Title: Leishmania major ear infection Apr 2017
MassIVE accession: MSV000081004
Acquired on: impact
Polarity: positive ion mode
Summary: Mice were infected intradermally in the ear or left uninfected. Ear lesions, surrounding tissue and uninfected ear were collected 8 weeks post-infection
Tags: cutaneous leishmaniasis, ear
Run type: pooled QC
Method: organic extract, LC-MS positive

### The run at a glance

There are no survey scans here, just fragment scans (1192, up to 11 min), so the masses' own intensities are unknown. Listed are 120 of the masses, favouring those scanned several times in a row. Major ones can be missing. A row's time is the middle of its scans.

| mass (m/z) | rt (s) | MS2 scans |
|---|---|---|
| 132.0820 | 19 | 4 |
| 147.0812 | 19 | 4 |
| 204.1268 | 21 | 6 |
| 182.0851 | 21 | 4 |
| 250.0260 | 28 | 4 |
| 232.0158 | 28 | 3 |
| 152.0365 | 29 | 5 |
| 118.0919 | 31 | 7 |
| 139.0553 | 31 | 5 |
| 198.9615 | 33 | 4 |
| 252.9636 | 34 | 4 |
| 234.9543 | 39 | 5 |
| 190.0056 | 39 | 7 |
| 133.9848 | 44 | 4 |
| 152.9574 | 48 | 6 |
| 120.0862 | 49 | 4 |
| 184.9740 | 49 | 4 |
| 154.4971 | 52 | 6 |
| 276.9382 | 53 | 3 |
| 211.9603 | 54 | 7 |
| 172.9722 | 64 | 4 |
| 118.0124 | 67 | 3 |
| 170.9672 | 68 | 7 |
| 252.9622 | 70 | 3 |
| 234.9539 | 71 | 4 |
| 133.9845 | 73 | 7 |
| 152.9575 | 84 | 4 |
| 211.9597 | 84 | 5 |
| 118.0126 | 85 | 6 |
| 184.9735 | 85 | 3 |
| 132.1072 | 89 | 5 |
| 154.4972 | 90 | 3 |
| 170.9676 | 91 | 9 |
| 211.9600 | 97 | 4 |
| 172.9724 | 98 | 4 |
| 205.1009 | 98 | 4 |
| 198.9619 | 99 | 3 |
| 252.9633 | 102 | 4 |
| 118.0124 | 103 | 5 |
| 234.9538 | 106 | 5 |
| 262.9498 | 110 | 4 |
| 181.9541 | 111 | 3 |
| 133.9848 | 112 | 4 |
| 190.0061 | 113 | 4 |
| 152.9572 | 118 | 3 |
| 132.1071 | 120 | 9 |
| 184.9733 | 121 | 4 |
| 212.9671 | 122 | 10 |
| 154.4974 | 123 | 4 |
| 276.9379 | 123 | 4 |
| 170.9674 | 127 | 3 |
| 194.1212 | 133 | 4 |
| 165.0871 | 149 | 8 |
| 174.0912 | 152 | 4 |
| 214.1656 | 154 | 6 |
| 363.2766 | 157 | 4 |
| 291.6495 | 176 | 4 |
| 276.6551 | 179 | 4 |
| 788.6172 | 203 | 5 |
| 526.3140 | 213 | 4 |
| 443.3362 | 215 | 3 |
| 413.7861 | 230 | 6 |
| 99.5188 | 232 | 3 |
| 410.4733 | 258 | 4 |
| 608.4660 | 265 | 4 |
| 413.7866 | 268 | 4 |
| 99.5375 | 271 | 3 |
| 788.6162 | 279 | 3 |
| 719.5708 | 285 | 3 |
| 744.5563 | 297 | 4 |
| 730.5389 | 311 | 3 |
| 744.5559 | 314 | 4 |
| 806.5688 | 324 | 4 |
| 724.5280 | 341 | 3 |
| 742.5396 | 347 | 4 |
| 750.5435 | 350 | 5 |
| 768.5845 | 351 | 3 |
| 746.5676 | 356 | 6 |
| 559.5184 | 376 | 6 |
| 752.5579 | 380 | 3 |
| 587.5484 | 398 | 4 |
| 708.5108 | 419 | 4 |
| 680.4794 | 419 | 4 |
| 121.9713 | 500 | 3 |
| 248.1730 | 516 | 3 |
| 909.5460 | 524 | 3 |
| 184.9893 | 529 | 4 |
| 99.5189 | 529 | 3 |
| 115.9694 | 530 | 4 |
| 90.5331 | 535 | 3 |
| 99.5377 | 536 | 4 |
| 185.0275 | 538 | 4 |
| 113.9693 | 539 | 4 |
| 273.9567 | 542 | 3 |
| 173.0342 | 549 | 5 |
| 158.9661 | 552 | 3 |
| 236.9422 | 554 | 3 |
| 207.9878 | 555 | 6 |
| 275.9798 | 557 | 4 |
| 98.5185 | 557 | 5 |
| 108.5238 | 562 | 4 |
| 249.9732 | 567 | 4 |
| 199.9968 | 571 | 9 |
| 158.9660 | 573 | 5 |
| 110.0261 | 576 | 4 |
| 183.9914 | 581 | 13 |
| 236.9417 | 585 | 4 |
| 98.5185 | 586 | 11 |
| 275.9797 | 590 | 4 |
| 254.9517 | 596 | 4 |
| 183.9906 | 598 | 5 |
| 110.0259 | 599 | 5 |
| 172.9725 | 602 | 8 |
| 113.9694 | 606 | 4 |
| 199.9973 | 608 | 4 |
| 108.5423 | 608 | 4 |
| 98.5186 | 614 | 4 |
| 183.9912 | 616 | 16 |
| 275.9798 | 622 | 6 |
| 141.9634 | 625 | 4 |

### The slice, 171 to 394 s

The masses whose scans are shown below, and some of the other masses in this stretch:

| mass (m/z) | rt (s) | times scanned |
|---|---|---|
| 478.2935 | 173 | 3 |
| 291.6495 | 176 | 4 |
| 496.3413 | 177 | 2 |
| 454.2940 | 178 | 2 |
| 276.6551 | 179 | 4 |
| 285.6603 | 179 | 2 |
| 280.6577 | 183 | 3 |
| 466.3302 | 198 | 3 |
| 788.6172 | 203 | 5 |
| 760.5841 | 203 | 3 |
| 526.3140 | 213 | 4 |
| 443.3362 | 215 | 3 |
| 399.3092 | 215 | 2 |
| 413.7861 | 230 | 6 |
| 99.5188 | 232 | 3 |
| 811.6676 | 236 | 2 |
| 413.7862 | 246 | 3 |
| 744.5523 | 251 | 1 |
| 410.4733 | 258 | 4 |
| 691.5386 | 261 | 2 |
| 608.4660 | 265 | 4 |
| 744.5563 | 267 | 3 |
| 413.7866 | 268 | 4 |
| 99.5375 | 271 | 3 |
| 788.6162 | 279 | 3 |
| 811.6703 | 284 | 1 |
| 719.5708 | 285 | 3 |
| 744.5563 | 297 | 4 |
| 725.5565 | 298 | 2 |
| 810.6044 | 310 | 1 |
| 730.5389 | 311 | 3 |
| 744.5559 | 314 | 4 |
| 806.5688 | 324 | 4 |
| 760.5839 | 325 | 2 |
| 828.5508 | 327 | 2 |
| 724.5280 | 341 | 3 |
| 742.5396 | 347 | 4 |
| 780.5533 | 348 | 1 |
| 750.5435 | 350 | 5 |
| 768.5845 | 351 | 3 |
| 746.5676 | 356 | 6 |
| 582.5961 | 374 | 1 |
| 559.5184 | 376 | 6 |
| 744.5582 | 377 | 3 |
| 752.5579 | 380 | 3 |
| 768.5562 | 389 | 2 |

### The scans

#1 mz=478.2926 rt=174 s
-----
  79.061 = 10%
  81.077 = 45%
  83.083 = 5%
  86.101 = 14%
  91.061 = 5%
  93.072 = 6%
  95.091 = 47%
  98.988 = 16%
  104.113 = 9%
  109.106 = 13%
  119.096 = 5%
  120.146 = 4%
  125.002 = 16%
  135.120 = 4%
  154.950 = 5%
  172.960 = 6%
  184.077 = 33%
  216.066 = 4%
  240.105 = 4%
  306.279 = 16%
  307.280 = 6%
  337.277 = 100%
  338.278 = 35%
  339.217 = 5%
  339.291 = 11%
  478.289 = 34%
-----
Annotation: Composition C23H45NO7P+; not identified further.
Peak formulas, by exact mass: 339.291 C21H39O3+ | 337.277 C21H37O3+ | 306.279 C20H36NO+ | 240.105 C15H14NO2+ | 184.077 C12H10NO+ | 93.072 C7H9+

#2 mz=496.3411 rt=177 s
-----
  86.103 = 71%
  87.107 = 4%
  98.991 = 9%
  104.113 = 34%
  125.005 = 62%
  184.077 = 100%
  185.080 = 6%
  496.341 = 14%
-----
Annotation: Tentative composition C24H51NO7P+. This scan alone may not settle the call. Much of the strong signal is not assigned to this ion.

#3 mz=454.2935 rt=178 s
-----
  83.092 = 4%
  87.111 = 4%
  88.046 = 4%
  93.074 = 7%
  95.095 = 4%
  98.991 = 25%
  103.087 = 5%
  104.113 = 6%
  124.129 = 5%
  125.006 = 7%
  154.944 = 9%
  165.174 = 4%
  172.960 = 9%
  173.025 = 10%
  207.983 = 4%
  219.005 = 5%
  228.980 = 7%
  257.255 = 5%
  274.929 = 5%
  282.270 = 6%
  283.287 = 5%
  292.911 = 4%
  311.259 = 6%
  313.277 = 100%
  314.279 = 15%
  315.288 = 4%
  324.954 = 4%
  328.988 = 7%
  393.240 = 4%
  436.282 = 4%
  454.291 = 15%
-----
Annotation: LPE 16:0, C21H44NO7P, [M+H]+; lysophosphatidylethanolamine by its class-specific fragments.
Peak formulas, by exact mass: 454.291 precursor | 436.282 C21H43NO6P+ loss of H2O | 393.240 C19H38O6P+ loss of C2H7NO | 313.277 C19H37O3+ | 311.259 C19H35O3+

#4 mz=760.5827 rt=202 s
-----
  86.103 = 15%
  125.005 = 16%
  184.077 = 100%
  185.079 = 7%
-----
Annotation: Ion C42H83NO8P+, likely [M+H]+ of C42H82NO8P; structure open. Class: Glycerophospholipids. This scan alone may not settle the call.
Peak formulas, by exact mass: 184.077 C12H10NO+

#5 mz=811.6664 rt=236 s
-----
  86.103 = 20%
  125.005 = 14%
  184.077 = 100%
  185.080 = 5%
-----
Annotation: Lipid SM 42:3;O2 (C47H91N2O6P, [M+H]+), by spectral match.
Peak formulas, by exact mass: 184.077 C12H10NO+

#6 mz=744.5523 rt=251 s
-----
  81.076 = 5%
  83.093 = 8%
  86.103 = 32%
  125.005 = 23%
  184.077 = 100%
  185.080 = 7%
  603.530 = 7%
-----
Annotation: Composition C41H79NO8P+; not identified further. Class: Glycerophospholipids.
Peak formulas, by exact mass: 184.077 C12H10NO+

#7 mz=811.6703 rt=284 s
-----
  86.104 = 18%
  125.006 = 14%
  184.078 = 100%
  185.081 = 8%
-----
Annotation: Ion C47H92N2O6P+, likely [M+H]+ of C47H91N2O6P; structure open. Class: Sphingolipids.
Peak formulas, by exact mass: 184.078 C12H10NO+

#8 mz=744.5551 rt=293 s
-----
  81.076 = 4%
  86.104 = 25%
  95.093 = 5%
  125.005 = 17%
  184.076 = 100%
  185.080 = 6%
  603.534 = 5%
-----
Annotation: Ion C41H79NO8P+, likely [M+H]+ of C41H78NO8P; structure open. Class: Glycerophospholipids.
Peak formulas, by exact mass: 603.534 C39H71O4+ | 184.076 C12H10NO+

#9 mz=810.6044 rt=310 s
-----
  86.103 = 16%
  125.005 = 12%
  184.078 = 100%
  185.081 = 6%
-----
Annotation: Ion C46H85NO8P+, likely [M+H]+ of C46H84NO8P; structure open. Class: Glycerophospholipids.
Peak formulas, by exact mass: 184.078 C12H10NO+

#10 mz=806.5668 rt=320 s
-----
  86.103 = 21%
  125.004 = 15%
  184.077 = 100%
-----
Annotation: Ion C46H81NO8P+, likely [M+H]+ of C46H80NO8P; structure open.
Peak formulas, by exact mass: 184.077 C12H10NO+

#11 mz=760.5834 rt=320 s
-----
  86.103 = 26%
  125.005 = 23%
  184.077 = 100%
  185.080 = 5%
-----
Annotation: Ion C42H83NO8P+, likely [M+H]+ of C42H82NO8P; structure open. Class: Glycerophospholipids. This scan alone may not settle the call.
Peak formulas, by exact mass: 184.077 C12H10NO+

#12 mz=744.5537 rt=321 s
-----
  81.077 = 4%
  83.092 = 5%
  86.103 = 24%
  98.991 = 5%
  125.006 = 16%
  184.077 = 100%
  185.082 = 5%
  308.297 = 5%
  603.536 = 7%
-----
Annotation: Composition C41H79NO8P+; not identified further. Class: Glycerophospholipids.
Peak formulas, by exact mass: 603.536 C39H71O4+ | 308.297 C20H38NO+ | 184.077 C12H10NO+

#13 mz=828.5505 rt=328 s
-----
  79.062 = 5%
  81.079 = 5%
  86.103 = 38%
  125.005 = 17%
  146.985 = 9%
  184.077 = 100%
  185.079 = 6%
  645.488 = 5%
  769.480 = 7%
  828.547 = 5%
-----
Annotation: Elutes with scan 10, and the two masses fit one molecule, C46H80NO8P, as [M+H]+ there and [M+Na]+ here. That would make the ion C46H80NNaO8P+.
Peak formulas, by exact mass: 828.547 precursor | 769.480 C43H71NaO8P+ loss of C3H9N | 184.077 C12H10NO+ | 146.985 C4H4O4P+

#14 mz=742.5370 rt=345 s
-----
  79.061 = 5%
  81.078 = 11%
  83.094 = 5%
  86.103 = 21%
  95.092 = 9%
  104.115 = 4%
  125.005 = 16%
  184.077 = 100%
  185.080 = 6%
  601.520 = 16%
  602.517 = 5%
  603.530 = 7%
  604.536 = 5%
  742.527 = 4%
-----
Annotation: Composition C41H77NO8P+; not identified further. Class: Glycerophospholipids.
Peak formulas, by exact mass: 604.536 C38H70NO4+ | 602.517 C38H68NO4+ | 601.520 C39H69O4+ | 184.077 C12H10NO+

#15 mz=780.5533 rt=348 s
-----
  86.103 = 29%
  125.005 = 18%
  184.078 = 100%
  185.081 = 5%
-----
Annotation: Composition C42H80NNaO8P+; not identified further. Class: Glycerophospholipids. Another ion of the same compound would help confirm this.
Peak formulas, by exact mass: 184.078 C12H10NO+

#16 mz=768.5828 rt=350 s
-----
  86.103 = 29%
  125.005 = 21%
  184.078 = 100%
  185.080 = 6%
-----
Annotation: Likely the lipid PC O-36:4 (C44H82NO7P, [M+H]+).
Peak formulas, by exact mass: 184.078 C12H10NO+

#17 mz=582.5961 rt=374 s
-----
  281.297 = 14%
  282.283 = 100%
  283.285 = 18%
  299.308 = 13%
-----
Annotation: [M+NH4]+ of C36H72N2O2; probably N-[2-(hexadecanoylamino)ethyl]octadecanamide, CCCCCCCCCCCCCCCCCC(=O)NCCNC(=O)CCCCCCCCCCCCCCC or a near isomer.
Peak formulas, by exact mass: 299.308 C18H39N2O+ | 282.283 C18H36NO+ | 281.297 C18H37N2+

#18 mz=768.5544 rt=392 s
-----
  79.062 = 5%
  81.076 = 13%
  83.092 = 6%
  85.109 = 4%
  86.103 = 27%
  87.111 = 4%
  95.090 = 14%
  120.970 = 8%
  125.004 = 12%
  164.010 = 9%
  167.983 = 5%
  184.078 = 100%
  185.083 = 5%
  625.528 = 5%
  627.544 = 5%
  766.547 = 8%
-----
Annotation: Ion C43H79NO8P+, likely [M+H]+ of C43H78NO8P; structure open. Class: Glycerophospholipids.
Peak formulas, by exact mass: 184.078 C12H10NO+ | 120.970 C2H2O4P+

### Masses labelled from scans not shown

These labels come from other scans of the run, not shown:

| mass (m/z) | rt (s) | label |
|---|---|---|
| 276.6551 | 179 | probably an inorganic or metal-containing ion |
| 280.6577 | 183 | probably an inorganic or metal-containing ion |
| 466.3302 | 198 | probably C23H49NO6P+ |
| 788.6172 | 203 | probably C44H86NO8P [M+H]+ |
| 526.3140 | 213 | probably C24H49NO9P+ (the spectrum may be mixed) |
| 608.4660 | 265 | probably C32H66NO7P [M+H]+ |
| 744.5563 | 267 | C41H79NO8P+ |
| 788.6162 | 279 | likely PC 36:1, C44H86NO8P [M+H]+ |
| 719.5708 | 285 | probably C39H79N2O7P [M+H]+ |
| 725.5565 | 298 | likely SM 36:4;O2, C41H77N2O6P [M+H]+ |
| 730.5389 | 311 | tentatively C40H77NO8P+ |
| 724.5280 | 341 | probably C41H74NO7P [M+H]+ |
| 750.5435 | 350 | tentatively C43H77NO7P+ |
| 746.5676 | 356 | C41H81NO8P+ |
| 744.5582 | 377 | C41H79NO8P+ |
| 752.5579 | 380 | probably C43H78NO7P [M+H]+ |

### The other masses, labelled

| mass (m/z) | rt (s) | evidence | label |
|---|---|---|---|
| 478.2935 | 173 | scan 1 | C23H45NO7P+ |
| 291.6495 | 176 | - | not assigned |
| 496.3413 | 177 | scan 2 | tentatively C24H51NO7P+ (the spectrum may be mixed) |
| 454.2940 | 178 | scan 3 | LPE 16:0, C21H44NO7P [M+H]+ |
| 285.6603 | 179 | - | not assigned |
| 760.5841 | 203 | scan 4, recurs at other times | probably C42H82NO8P [M+H]+ (perhaps background, or a peak's tail) |
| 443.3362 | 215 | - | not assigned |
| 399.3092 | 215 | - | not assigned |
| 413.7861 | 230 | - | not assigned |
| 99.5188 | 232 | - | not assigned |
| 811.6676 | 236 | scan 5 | putatively SM 42:3;O2, C47H91N2O6P [M+H]+ |
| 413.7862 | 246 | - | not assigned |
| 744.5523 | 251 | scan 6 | C41H79NO8P+ |
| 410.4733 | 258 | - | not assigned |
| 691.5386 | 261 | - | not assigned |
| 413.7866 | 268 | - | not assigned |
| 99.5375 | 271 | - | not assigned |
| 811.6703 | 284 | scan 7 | probably C47H91N2O6P [M+H]+ |
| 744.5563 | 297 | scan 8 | probably C41H78NO8P [M+H]+ |
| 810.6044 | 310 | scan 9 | probably C46H84NO8P [M+H]+ |
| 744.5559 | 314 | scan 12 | C41H79NO8P+ |
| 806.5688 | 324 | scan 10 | probably C46H80NO8P [M+H]+ |
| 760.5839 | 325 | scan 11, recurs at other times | probably C42H82NO8P [M+H]+ (perhaps background, or a peak's tail) |
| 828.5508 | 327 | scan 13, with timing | probably [M+Na]+ of the molecule that gives 806.5688 (C46H80NO8P) |
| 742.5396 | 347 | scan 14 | C41H77NO8P+ |
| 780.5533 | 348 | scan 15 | probably C42H80NNaO8P+ |
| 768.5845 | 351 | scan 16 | likely PC O-36:4, C44H82NO7P [M+H]+ |
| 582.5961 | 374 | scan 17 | likely N-[2-(hexadecanoylamino)ethyl]octadecanamide or an isomer, C36H72N2O2 [M+NH4]+, usually a lab contaminant |
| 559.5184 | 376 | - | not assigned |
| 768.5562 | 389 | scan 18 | probably C43H78NO8P [M+H]+ |

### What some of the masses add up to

- At 324 s, 2 masses probably come from one molecule, C46H80NO8P: 806.5688 [M+H]+ and 828.5508 [M+Na]+.